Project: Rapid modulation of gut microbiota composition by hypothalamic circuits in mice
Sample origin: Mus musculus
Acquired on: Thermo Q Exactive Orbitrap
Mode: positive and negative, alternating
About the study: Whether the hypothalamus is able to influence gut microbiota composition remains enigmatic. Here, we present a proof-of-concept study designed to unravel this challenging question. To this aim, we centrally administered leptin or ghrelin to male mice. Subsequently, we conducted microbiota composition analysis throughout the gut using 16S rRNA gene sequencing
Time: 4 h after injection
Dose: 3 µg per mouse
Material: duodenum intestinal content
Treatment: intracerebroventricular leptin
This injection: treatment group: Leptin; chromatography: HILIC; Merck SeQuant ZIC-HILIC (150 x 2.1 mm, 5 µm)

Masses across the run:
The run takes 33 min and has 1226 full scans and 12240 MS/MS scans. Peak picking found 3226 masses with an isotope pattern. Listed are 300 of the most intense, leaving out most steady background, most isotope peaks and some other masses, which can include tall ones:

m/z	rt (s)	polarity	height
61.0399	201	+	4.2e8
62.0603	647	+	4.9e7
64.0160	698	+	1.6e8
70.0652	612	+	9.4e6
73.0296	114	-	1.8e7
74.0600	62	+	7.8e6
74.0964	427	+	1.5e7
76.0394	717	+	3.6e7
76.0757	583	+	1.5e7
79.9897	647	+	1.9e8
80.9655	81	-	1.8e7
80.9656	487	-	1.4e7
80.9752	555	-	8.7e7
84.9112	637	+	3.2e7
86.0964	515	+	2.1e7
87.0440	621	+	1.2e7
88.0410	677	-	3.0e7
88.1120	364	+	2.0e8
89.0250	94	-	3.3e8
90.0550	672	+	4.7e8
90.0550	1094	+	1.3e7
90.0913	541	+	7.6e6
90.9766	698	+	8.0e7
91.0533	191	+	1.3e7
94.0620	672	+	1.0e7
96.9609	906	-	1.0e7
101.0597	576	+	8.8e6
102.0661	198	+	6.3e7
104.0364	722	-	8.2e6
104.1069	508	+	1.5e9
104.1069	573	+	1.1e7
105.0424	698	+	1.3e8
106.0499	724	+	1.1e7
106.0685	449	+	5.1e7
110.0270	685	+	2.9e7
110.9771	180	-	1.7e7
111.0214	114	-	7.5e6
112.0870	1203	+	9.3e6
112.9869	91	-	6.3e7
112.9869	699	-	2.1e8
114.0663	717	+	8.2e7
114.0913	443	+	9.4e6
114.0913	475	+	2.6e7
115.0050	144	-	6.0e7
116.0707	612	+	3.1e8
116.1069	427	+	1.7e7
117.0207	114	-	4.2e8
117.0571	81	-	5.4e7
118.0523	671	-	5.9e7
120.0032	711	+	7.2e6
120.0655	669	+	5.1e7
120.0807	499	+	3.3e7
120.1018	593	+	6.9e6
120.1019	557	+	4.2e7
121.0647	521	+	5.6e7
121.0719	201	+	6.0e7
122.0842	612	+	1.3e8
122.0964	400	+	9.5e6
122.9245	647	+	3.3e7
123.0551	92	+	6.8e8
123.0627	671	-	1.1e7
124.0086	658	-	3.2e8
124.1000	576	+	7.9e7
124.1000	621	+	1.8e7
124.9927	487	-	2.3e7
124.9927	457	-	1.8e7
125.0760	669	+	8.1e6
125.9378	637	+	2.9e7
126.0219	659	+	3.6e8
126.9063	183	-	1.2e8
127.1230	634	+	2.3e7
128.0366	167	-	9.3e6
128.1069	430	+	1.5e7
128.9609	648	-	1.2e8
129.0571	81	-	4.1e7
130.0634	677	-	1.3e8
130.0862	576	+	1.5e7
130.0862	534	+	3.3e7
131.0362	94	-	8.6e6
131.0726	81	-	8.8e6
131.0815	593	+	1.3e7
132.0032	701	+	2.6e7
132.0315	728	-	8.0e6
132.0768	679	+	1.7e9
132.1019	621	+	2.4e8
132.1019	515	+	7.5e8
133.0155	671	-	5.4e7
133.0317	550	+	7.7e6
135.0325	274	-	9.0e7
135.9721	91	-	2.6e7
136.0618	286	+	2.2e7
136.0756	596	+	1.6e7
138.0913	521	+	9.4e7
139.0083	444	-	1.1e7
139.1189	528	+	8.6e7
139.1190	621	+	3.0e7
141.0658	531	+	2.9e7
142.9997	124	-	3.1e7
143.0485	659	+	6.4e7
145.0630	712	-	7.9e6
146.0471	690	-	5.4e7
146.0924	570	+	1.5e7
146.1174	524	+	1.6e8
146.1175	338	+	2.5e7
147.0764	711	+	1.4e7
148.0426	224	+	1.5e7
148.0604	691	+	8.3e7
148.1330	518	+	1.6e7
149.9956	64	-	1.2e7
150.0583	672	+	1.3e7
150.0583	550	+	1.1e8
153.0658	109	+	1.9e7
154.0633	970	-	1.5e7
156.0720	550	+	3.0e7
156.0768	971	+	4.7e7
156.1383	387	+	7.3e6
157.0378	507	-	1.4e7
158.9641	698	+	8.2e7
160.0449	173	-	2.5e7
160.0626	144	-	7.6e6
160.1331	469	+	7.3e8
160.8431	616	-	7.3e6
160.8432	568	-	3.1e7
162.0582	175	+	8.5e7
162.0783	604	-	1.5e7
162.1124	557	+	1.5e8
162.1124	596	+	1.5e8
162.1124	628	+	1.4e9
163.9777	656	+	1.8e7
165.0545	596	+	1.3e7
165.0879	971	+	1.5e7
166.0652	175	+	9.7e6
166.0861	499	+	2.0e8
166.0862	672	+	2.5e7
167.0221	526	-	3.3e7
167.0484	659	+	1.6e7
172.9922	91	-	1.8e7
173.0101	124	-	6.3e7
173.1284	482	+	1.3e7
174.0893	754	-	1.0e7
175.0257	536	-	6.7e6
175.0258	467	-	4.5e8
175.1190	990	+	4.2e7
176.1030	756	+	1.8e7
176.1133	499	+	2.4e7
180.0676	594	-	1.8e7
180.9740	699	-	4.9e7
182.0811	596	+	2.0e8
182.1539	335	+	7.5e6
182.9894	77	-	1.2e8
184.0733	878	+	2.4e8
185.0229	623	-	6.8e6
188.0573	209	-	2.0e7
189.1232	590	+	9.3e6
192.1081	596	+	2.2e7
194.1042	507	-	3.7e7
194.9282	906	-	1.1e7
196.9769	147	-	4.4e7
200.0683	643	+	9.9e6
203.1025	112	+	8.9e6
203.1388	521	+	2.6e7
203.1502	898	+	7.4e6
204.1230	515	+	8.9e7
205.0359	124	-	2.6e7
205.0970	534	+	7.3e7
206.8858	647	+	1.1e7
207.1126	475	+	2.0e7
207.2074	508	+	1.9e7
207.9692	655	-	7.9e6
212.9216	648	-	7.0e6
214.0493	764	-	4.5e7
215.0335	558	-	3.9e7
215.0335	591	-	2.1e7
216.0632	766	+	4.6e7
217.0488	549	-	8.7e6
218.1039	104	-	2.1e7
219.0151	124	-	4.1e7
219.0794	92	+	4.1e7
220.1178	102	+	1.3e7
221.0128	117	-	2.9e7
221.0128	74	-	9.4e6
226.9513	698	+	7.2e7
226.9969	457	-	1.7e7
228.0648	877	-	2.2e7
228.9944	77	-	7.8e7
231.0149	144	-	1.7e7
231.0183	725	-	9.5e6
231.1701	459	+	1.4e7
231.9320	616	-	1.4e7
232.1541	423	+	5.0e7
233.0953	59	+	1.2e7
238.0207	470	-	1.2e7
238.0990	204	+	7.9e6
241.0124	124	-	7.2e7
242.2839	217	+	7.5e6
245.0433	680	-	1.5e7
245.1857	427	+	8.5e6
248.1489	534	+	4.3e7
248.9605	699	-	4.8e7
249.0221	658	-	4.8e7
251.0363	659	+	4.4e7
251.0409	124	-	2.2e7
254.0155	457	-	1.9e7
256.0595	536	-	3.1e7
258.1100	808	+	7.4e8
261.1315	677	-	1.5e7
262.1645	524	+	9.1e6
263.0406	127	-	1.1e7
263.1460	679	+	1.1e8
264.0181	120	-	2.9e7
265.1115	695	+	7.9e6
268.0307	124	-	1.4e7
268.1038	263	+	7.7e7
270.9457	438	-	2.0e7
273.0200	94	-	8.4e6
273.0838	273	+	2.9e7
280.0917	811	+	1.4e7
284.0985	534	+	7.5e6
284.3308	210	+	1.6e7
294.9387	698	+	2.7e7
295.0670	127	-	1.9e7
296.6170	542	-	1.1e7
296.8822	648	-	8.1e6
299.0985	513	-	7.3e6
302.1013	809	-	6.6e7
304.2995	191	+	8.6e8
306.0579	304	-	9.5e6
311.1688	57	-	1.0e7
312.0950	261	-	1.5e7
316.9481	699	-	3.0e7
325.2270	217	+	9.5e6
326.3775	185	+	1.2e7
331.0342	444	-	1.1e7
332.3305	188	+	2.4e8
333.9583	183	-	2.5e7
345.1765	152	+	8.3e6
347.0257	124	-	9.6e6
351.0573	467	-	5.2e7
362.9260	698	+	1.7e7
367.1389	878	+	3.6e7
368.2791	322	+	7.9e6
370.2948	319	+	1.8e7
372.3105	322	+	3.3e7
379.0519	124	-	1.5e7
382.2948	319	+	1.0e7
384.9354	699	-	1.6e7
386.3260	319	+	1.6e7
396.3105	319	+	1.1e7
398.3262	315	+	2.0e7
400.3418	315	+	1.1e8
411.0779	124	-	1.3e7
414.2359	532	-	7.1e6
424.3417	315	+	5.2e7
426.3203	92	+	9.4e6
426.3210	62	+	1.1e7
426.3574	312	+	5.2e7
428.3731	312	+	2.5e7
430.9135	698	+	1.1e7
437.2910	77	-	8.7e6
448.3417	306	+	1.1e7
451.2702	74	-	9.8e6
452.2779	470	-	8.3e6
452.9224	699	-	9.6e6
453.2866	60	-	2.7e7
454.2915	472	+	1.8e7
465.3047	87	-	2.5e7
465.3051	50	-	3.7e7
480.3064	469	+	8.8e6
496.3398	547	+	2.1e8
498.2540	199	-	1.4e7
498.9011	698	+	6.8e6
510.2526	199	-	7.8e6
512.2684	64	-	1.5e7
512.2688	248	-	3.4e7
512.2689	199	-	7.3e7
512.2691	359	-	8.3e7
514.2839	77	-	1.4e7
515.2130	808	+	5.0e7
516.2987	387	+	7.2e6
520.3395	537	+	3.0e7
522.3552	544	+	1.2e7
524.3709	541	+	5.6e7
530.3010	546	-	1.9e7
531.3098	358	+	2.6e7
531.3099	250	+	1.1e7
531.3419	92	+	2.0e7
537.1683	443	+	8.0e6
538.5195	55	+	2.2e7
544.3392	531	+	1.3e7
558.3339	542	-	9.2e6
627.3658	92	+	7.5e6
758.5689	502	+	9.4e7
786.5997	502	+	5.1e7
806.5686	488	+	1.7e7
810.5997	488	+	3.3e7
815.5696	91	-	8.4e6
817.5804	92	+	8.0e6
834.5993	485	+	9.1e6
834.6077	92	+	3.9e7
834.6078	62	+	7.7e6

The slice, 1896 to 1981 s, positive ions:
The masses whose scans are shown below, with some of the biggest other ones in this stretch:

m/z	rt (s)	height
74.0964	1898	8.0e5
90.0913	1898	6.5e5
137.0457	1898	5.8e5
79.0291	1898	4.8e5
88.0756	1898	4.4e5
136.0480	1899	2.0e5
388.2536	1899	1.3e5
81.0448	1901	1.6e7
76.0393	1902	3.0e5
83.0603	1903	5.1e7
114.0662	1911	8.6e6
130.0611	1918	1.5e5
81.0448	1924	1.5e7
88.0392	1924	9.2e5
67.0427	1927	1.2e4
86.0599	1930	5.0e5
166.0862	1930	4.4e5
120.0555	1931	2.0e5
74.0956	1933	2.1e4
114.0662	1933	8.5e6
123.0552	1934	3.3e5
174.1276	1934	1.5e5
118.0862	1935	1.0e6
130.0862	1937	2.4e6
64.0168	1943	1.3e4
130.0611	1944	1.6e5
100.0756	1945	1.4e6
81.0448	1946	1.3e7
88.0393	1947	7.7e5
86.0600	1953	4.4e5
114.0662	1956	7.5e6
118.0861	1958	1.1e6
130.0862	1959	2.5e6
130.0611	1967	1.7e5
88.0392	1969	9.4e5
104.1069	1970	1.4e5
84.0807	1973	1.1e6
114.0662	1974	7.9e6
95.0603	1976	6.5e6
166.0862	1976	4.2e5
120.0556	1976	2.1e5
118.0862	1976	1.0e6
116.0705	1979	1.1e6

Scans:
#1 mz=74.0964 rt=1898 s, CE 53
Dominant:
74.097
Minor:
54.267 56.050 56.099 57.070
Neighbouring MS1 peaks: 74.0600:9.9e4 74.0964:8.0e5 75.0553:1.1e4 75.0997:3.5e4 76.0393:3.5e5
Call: Composition C4H12N+; not identified further.

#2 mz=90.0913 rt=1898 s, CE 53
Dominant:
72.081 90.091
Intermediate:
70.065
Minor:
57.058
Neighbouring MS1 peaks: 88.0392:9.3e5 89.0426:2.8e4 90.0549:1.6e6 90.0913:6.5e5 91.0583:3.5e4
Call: [M+H]+ of C4H11NO, probably Dimethylethanolamine, CN(C)CCO. Class: Organonitrogen compounds. The spectrum may be mixed.
Peaks:
- 72.081 = C4H10N+ (H2O lost)
- 90.091 = C4H12NO+ precursor
Ranked candidates for C4H11NO [M+H]+:
- 77% Dimethylethanolamine, CN(C)CCO
- 23% not listed

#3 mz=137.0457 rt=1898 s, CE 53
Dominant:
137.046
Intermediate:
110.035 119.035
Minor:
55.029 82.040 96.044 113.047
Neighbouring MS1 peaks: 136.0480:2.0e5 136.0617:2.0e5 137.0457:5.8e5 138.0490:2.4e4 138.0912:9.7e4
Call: [M+H]+ of C5H4N4O, probably Hypoxanthine, Oc1ncnc2nc[nH]c12. Class: Imidazopyrimidines.
Peaks:
- 55.029 = C2H3N2+ (C3H2N2O lost)
- 82.040 = C3H4N3+ (C2HNO lost)
- 110.035 = C4H4N3O+ (HCN lost)
- 119.035 = C5H3N4+ (H2O lost)
- 137.046 = C5H5N4O+ precursor
Ranked candidates for C5H4N4O [M+H]+:
- 76% Hypoxanthine, Oc1ncnc2nc[nH]c12
- 5% Allopurinol, Oc1ncnc2n[nH]cc12
- 19% not listed

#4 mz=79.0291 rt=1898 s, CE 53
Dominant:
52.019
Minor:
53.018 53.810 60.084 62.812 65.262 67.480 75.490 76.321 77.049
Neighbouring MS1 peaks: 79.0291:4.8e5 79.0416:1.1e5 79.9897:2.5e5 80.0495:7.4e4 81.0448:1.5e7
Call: Likely formula C4H2N2 ([M+H]+, ion C4H3N2+).
Peaks:
- 52.019 = C3H2N+ (HCN lost)
Ranked candidates for C4H2N2 [M+H]+:
- 13% fumaronitrile, N#CC=CC#N
- 87% not listed

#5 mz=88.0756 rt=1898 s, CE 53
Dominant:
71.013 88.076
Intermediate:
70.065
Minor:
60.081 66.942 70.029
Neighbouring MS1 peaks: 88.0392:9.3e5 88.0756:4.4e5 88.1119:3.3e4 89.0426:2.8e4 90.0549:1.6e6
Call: Likely formula C4H9NO ([M+H]+, ion C4H10NO+). Some main peaks are unassigned, so the spectrum may be mixed. The spectrum may be mixed.

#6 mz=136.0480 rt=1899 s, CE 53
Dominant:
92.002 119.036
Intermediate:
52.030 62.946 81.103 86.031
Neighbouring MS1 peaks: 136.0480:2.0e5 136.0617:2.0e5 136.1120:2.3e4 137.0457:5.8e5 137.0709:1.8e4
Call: Composition C4H7N3NaO+; not identified further. Another ion of the same compound would help confirm this. The spectrum may be mixed.

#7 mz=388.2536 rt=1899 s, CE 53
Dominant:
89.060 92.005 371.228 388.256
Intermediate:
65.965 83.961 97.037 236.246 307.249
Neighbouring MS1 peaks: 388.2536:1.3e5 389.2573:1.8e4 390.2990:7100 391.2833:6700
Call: Tentative composition C16H38NO9+. This scan alone may not settle the call.

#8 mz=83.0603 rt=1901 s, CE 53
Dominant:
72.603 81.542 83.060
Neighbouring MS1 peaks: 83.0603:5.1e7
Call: Composition C4H7N2+; not identified further. This scan alone may not settle the call.

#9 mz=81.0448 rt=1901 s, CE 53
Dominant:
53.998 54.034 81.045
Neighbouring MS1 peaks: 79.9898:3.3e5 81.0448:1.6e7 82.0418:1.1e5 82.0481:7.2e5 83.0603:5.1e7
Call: Likely formula C4H4N2 ([M+H]+, ion C4H5N2+).
Peaks:
- 54.034 = C3H4N+ (HCN lost)
- 81.045 = C4H5N2+ precursor
Ranked candidates for C4H4N2 [M+H]+:
- 29% Pyrimidine, c1cncnc1
- 7% Pyridazine, c1ccnnc1
- 7% Pyrazine, c1cnccn1
- 57% not listed

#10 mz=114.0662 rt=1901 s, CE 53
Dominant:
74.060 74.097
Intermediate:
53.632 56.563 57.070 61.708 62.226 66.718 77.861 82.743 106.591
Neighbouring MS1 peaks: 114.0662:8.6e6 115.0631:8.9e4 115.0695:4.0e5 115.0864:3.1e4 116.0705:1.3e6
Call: Tentative composition C4H8N3O+. Some main peaks are unassigned, so the spectrum may be mixed.

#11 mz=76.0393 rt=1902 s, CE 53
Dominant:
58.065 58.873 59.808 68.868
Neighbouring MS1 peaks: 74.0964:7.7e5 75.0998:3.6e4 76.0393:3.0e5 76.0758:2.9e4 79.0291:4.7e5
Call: Tentative composition C2H6NO2+. This scan alone may not settle the call. Some main peaks are unassigned, so the spectrum may be mixed.

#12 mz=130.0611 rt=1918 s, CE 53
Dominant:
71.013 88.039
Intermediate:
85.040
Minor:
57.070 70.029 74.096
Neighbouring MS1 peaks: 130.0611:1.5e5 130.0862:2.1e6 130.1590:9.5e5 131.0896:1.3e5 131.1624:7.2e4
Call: Likely formula C4H7N3O2 ([M+H]+, ion C4H8N3O2+).
Peaks:
- 71.013 = C3H3O2+ (CH5N3 lost)
- 85.040 = C3H5N2O+ (CH3NO lost)
- 88.039 = C3H6NO2+ (CH2N2 lost)

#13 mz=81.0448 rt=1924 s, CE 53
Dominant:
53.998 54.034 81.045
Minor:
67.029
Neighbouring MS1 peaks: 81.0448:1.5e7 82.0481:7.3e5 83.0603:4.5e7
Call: Likely formula C4H4N2 ([M+H]+, ion C4H5N2+).
Peaks:
- 54.034 = C3H4N+ (HCN lost)
- 81.045 = C4H5N2+ precursor

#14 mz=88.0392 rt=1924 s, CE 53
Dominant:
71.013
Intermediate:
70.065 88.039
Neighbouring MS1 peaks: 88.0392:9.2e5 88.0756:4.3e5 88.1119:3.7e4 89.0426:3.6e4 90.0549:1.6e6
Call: Composition C3H6NO2+; not identified further.
Peaks:
- 71.013 = C3H3O2+ (NH3 lost)
- 88.039 = C3H6NO2+ precursor

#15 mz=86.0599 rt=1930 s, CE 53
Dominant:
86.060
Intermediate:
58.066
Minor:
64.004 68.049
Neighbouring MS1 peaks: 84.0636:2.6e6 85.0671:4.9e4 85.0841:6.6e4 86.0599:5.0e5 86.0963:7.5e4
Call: Composition C4H8NO+; not identified further.
Peaks:
- 58.066 = C3H8N+ (CO lost)
- 68.049 = C4H6N+ (H2O lost)
- 86.060 = C4H8NO+ precursor
Ranked candidates for C4H7NO [M+H]+:
- 24% 1,3-dimethylaziridin-2-one, CC1C(=O)N1C
- 10% 3-ethylaziridin-2-one, CCC1NC1=O
- 6% 2-methyl-2H-oxet-3-amine, CC1OC=C1N
- 6% 3,3-dimethylaziridin-2-one, CC1(C)NC1=O
- 54% not listed

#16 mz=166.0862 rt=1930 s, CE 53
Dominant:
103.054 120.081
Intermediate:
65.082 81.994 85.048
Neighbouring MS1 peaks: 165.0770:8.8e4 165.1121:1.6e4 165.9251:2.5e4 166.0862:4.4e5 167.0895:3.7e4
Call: Likely formula C9H11NO2 ([M+H]+, ion C9H12NO2+).
Peaks:
- 103.054 = C8H7+ (CH5NO2 lost)
- 120.081 = C8H10N+ (CH2O2 lost)
Ranked candidates for C9H11NO2 [M+H]+:
- 34% Phenylalanine, NC(Cc1ccccc1)C(=O)O
- 5% Atrolactamide, CC(O)(C(N)=O)c1ccccc1
- 61% not listed

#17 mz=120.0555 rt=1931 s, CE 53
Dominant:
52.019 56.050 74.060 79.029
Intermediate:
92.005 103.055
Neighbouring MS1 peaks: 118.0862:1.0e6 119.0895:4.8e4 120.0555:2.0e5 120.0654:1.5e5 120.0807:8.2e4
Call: Composition C6H6N3+; not identified further.
Peaks:
- 52.019 = C3H2N+ (C3H4N2 lost)
- 79.029 = C4H3N2+ (C2H3N lost)

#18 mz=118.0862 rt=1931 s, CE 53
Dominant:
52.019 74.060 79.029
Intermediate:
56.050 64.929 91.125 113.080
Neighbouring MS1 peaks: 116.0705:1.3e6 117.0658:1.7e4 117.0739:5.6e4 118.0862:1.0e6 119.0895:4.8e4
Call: Composition C5H12NO2+; not identified further.
Peaks:
- 52.019 = C3H2N+
- 56.050 = C3H6N+ (C2H6O2 lost)
- 74.060 = C3H8NO+ (C2H4O lost)

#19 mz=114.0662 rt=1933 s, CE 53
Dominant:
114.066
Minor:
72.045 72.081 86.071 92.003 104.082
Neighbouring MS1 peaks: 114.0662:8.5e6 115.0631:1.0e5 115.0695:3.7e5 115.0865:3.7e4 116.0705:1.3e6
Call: Composition C4H8N3O+; not identified further.
Peaks:
- 72.045 = C3H6NO+ (CH2N2 lost)
- 86.071 = C3H8N3+ (CO lost)
- 114.066 = C4H8N3O+ precursor
Ranked candidates:
- 14% Creatinine, Cn1cc(O)nc1N as [M+H]+
- 12% Creatine, CN(CC(=O)O)C(=N)N as [M+H-H2O]+
- 74% not listed

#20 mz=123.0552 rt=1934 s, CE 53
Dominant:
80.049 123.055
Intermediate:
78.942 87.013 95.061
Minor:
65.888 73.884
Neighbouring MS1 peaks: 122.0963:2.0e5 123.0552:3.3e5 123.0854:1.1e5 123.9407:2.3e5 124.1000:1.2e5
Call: Likely formula C6H6N2O ([M+H]+, ion C6H7N2O+).
Peaks:
- 80.049 = C5H6N+ (HNCO lost)
- 95.061 = C5H7N2+ (CO lost)
- 123.055 = C6H7N2O+ precursor
Ranked candidates for C6H6N2O [M+H]+:
- 49% Nicotinamide, NC(=O)c1cccnc1
- 12% Isonicotinamide, NC(=O)c1ccncc1
- 6% 4H-pyrrolo[2,1-d][1,2,5]oxadiazine, C1=NOCn2cccc21
- 33% not listed

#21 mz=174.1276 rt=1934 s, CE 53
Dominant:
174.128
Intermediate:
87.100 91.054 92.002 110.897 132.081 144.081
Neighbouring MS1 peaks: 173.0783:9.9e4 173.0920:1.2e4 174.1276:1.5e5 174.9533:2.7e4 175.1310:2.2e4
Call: Composition C12H16N+; not identified further.
Peaks:
- 91.054 = C7H7+ (C5H9N lost)
- 132.081 = C9H10N+ (C3H6 lost)
- 144.081 = C10H10N+ (C2H6 lost)
- 174.128 = C12H16N+ precursor

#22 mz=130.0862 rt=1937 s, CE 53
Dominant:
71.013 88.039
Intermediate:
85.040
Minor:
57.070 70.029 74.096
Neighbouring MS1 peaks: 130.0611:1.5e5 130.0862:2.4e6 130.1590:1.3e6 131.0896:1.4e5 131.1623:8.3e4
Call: Likely formula C6H11NO2 ([M+H]+, ion C6H12NO2+).
Peaks:
- 57.070 = C4H9+ (C2H3NO2 lost)
- 70.029 = C3H4NO+ (C3H8O lost)
- 71.013 = C3H3O2+ (C3H9N lost)
- 74.096 = C4H12N+ (C2O2 lost)
- 88.039 = C3H6NO2+ (C3H6 lost)
Ranked candidates for C6H11NO2 [M+H]+:
- 9% CC(C)NC(=O)C=CO (in silico)
- 3% 3-propoxyprop-2-enamide, CCCOC=CC(N)=O
- 3% 3-hydroxy-N-propylprop-2-enamide, CCCNC(=O)C=CO
- 85% not listed

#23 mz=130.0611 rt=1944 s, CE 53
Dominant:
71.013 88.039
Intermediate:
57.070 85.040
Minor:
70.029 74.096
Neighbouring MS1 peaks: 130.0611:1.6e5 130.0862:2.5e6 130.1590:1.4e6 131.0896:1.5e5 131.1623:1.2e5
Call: Likely formula C4H7N3O2 ([M+H]+, ion C4H8N3O2+).
Peaks:
- 71.013 = C3H3O2+ (CH5N3 lost)
- 85.040 = C3H5N2O+ (CH3NO lost)
- 88.039 = C3H6NO2+ (CH2N2 lost)

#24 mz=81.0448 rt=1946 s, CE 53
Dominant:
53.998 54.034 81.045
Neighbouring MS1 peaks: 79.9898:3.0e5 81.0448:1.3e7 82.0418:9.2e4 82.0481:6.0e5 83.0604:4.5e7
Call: Likely formula C4H4N2 ([M+H]+, ion C4H5N2+).
Peaks:
- 54.034 = C3H4N+ (HCN lost)
- 81.045 = C4H5N2+ precursor

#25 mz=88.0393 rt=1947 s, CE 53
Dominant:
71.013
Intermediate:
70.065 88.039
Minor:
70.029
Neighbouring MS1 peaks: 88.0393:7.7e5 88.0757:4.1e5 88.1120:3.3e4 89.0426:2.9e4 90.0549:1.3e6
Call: Composition C3H6NO2+; not identified further.
Peaks:
- 70.029 = C3H4NO+ (H2O lost)
- 71.013 = C3H3O2+ (NH3 lost)
- 88.039 = C3H6NO2+ precursor

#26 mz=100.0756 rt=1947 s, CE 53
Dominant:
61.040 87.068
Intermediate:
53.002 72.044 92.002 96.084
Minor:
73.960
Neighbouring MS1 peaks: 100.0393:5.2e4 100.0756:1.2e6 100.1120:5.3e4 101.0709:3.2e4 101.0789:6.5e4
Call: Composition C5H10NO+; not identified further.
Peaks:
- 53.002 = C3HO+
- 72.044 = C3H6NO+ (C2H4 lost)

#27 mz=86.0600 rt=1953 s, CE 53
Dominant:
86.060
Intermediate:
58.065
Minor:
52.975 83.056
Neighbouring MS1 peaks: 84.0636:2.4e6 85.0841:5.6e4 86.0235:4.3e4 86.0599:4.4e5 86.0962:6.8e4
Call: Composition C4H8NO+; not identified further.
Peaks:
- 58.065 = C3H8N+ (CO lost)
- 86.060 = C4H8NO+ precursor
Ranked candidates for C4H7NO [M+H]+:
- 20% 1,3-dimethylaziridin-2-one, CC1C(=O)N1C
- 5% 3-ethylaziridin-2-one, CCC1NC1=O
- 75% not listed

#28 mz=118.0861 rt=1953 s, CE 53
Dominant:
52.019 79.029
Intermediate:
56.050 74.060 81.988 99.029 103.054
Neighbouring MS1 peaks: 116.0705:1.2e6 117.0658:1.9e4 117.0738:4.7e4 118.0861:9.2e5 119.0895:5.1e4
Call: Composition C5H12NO2+; not identified further.
Peaks:
- 52.019 = C3H2N+
- 56.050 = C3H6N+ (C2H6O2 lost)
- 74.060 = C3H8NO+ (C2H4O lost)

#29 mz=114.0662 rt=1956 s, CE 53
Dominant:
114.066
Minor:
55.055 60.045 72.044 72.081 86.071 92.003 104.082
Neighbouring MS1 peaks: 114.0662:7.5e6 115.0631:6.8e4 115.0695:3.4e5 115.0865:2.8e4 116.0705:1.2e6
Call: Composition C4H8N3O+; not identified further.
Peaks:
- 60.045 = C2H6NO+ (C2H2N2 lost)
- 72.044 = C3H6NO+ (CH2N2 lost)
- 86.071 = C3H8N3+ (CO lost)
- 114.066 = C4H8N3O+ precursor
Ranked candidates:
- 14% Creatinine, Cn1cc(O)nc1N as [M+H]+
- 12% Creatine, CN(CC(=O)O)C(=N)N as [M+H-H2O]+
- 74% not listed

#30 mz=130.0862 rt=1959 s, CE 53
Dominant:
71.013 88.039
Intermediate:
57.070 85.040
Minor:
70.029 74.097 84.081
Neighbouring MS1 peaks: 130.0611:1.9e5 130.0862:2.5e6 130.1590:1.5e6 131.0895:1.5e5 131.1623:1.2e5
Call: Likely formula C6H11NO2 ([M+H]+, ion C6H12NO2+).
Peaks:
- 57.070 = C4H9+ (C2H3NO2 lost)
- 71.013 = C3H3O2+ (C3H9N lost)
- 74.097 = C4H12N+ (C2O2 lost)
- 88.039 = C3H6NO2+ (C3H6 lost)
Ranked candidates for C6H11NO2 [M+H]+:
- 9% CC(C)NC(=O)C=CO (in silico)
- 3% 3-propoxyprop-2-enamide, CCCOC=CC(N)=O
- 3% 3-hydroxy-N-propylprop-2-enamide, CCCNC(=O)C=CO
- 85% not listed

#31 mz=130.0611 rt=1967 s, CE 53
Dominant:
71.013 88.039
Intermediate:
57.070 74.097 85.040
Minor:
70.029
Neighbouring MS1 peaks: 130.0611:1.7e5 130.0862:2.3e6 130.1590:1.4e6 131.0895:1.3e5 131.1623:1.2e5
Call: Likely formula C4H7N3O2 ([M+H]+, ion C4H8N3O2+).
Peaks:
- 71.013 = C3H3O2+ (CH5N3 lost)
- 85.040 = C3H5N2O+ (CH3NO lost)
- 88.039 = C3H6NO2+ (CH2N2 lost)

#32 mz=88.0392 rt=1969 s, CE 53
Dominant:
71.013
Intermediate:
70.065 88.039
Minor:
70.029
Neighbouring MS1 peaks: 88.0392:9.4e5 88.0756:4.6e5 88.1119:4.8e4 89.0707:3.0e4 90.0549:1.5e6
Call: Composition C3H6NO2+; not identified further.
Peaks:
- 70.029 = C3H4NO+ (H2O lost)
- 71.013 = C3H3O2+ (NH3 lost)
- 88.039 = C3H6NO2+ precursor

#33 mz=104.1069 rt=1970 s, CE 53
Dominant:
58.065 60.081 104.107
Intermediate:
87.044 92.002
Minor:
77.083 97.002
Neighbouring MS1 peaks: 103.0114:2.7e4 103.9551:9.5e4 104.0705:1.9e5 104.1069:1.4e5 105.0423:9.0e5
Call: Composition C5H14NO+; not identified further.
Peaks:
- 58.065 = C3H8N+ (C2H6O lost)
- 60.081 = C3H10N+ (C2H4O lost)
- 104.107 = C5H14NO+ precursor

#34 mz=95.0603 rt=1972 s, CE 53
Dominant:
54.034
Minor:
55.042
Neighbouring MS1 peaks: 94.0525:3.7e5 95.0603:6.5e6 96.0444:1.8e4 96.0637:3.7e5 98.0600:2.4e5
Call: Composition C5H7N2+; not identified further.
Peaks:
- 54.034 = C3H4N+ (C2H3N lost)

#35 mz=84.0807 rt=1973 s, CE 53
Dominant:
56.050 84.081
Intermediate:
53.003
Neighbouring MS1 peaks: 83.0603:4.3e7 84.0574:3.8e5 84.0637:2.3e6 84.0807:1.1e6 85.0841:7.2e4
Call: Composition C5H10N+; not identified further.
Peaks:
- 56.050 = C3H6N+ (C2H4 lost)
- 84.081 = C5H10N+ precursor
Ranked candidates for C5H11NO [M+H-H2O]+:
- 20% Isovaleramide, CC(C)CC(N)=O
- 5% N-Butylformamide, CCCCNC=O
- 75% not listed

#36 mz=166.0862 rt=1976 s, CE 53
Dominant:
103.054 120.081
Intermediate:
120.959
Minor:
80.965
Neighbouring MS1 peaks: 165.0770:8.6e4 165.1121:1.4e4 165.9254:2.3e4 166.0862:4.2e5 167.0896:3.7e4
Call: Likely formula C9H11NO2 ([M+H]+, ion C9H12NO2+).
Peaks:
- 103.054 = C8H7+ (CH5NO2 lost)
- 120.081 = C8H10N+ (CH2O2 lost)
Ranked candidates for C9H11NO2 [M+H]+:
- 34% Phenylalanine, NC(Cc1ccccc1)C(=O)O
- 4% Atrolactamide, CC(O)(C(N)=O)c1ccccc1
- 62% not listed

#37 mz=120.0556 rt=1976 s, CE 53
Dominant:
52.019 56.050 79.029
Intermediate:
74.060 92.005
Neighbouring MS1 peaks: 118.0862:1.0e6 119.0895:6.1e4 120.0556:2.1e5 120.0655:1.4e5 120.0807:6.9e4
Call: Composition C6H6N3+; not identified further.
Peaks:
- 52.019 = C3H2N+ (C3H4N2 lost)
- 79.029 = C4H3N2+ (C2H3N lost)

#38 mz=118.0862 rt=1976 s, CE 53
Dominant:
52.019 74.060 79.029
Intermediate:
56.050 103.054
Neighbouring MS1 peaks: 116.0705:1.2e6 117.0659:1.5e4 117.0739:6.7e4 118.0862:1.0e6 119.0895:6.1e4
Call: Composition C5H12NO2+; not identified further.
Peaks:
- 52.019 = C3H2N+
- 56.050 = C3H6N+ (C2H6O2 lost)
- 74.060 = C3H8NO+ (C2H4O lost)

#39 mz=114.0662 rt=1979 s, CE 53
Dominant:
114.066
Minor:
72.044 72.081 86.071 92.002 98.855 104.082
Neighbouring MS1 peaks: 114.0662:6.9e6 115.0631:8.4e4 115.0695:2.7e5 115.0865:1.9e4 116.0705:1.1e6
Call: Composition C4H8N3O+; not identified further.
Peaks:
- 72.044 = C3H6NO+ (CH2N2 lost)
- 86.071 = C3H8N3+ (CO lost)
- 114.066 = C4H8N3O+ precursor
Ranked candidates:
- 14% Creatinine, Cn1cc(O)nc1N as [M+H]+
- 12% Creatine, CN(CC(=O)O)C(=N)N as [M+H-H2O]+
- 74% not listed

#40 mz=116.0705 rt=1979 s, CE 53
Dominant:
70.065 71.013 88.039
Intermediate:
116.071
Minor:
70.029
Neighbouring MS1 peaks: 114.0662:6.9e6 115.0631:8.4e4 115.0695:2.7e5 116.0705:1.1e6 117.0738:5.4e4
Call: Likely formula C5H9NO2 ([M+H]+, ion C5H10NO2+).
Peaks:
- 70.029 = C3H4NO+ (C2H6O lost)
- 70.065 = C4H8N+ (CH2O2 lost)
- 71.013 = C3H3O2+ (C2H7N lost)
- 88.039 = C3H6NO2+ (C2H4 lost)
- 116.071 = C5H10NO2+ precursor

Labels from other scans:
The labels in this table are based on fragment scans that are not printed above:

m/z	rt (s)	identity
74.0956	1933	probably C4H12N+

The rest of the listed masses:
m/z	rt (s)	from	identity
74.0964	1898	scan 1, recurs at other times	probably C4H12N+ (perhaps background, or a peak's tail)
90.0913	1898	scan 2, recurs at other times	likely Dimethylethanolamine, C4H11NO [M+H]+ (the spectrum may be mixed) (perhaps background, or a peak's tail)
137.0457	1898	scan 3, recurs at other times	likely Hypoxanthine, C5H4N4O [M+H]+ (perhaps background, or a peak's tail)
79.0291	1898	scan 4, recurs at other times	probably C4H2N2 [M+H]+ (perhaps background, or a peak's tail)
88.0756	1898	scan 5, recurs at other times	probably C4H9NO [M+H]+ (the spectrum may be mixed) (perhaps background, or a peak's tail)
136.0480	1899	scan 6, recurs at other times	probably C4H7N3NaO+ (the spectrum may be mixed) (perhaps background, or a peak's tail)
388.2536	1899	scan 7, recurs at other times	tentatively C16H38NO9+ (perhaps background, or a peak's tail)
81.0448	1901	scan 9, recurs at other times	probably C4H4N2 [M+H]+ (perhaps background, or a peak's tail)
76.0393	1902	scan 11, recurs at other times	tentatively C2H6NO2+ (the spectrum may be mixed) (perhaps background, or a peak's tail)
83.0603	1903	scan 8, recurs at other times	probably C4H7N2+ (perhaps background, or a peak's tail)
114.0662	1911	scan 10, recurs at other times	tentatively C4H8N3O+ (the spectrum may be mixed) (perhaps background, or a peak's tail)
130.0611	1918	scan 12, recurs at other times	probably C4H7N3O2 [M+H]+ (perhaps background, or a peak's tail)
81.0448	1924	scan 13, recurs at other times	probably C4H4N2 [M+H]+ (perhaps background, or a peak's tail)
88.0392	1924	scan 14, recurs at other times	C3H6NO2+ (perhaps background, or a peak's tail)
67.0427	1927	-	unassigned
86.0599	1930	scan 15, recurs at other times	C4H8NO+ (perhaps background, or a peak's tail)
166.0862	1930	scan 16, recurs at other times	probably C9H11NO2 [M+H]+ (perhaps background, or a peak's tail)
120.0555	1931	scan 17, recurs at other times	C6H6N3+ (perhaps background, or a peak's tail)
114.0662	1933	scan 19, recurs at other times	C4H8N3O+ (perhaps background, or a peak's tail)
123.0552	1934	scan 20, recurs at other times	probably C6H6N2O [M+H]+ (perhaps background, or a peak's tail)
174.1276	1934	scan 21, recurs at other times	C12H16N+ (perhaps background, or a peak's tail)
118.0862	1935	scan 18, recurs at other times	C5H12NO2+ (perhaps background, or a peak's tail)
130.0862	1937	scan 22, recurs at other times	probably C6H11NO2 [M+H]+ (perhaps background, or a peak's tail)
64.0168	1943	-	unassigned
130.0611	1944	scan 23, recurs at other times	probably C4H7N3O2 [M+H]+ (perhaps background, or a peak's tail)
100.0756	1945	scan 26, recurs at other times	C5H10NO+ (perhaps background, or a peak's tail)
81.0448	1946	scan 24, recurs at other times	probably C4H4N2 [M+H]+ (perhaps background, or a peak's tail)
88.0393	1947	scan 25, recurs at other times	C3H6NO2+ (perhaps background, or a peak's tail)
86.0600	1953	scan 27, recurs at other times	C4H8NO+ (perhaps background, or a peak's tail)
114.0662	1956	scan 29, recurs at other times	C4H8N3O+ (perhaps background, or a peak's tail)
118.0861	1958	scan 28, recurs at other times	C5H12NO2+ (perhaps background, or a peak's tail)
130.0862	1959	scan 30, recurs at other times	probably C6H11NO2 [M+H]+ (perhaps background, or a peak's tail)
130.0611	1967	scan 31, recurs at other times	probably C4H7N3O2 [M+H]+ (perhaps background, or a peak's tail)
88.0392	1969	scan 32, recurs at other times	C3H6NO2+ (perhaps background, or a peak's tail)
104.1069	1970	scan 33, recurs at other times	C5H14NO+ (perhaps background, or a peak's tail)
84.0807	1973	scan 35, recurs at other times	C5H10N+ (perhaps background, or a peak's tail)
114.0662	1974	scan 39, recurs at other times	C4H8N3O+ (perhaps background, or a peak's tail)
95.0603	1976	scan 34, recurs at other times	C5H7N2+ (perhaps background, or a peak's tail)
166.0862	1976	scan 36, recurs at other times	probably C9H11NO2 [M+H]+ (perhaps background, or a peak's tail)
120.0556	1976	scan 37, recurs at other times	C6H6N3+ (perhaps background, or a peak's tail)
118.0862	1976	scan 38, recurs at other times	C5H12NO2+ (perhaps background, or a peak's tail)
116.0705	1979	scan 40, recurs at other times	probably C5H9NO2 [M+H]+ (perhaps background, or a peak's tail)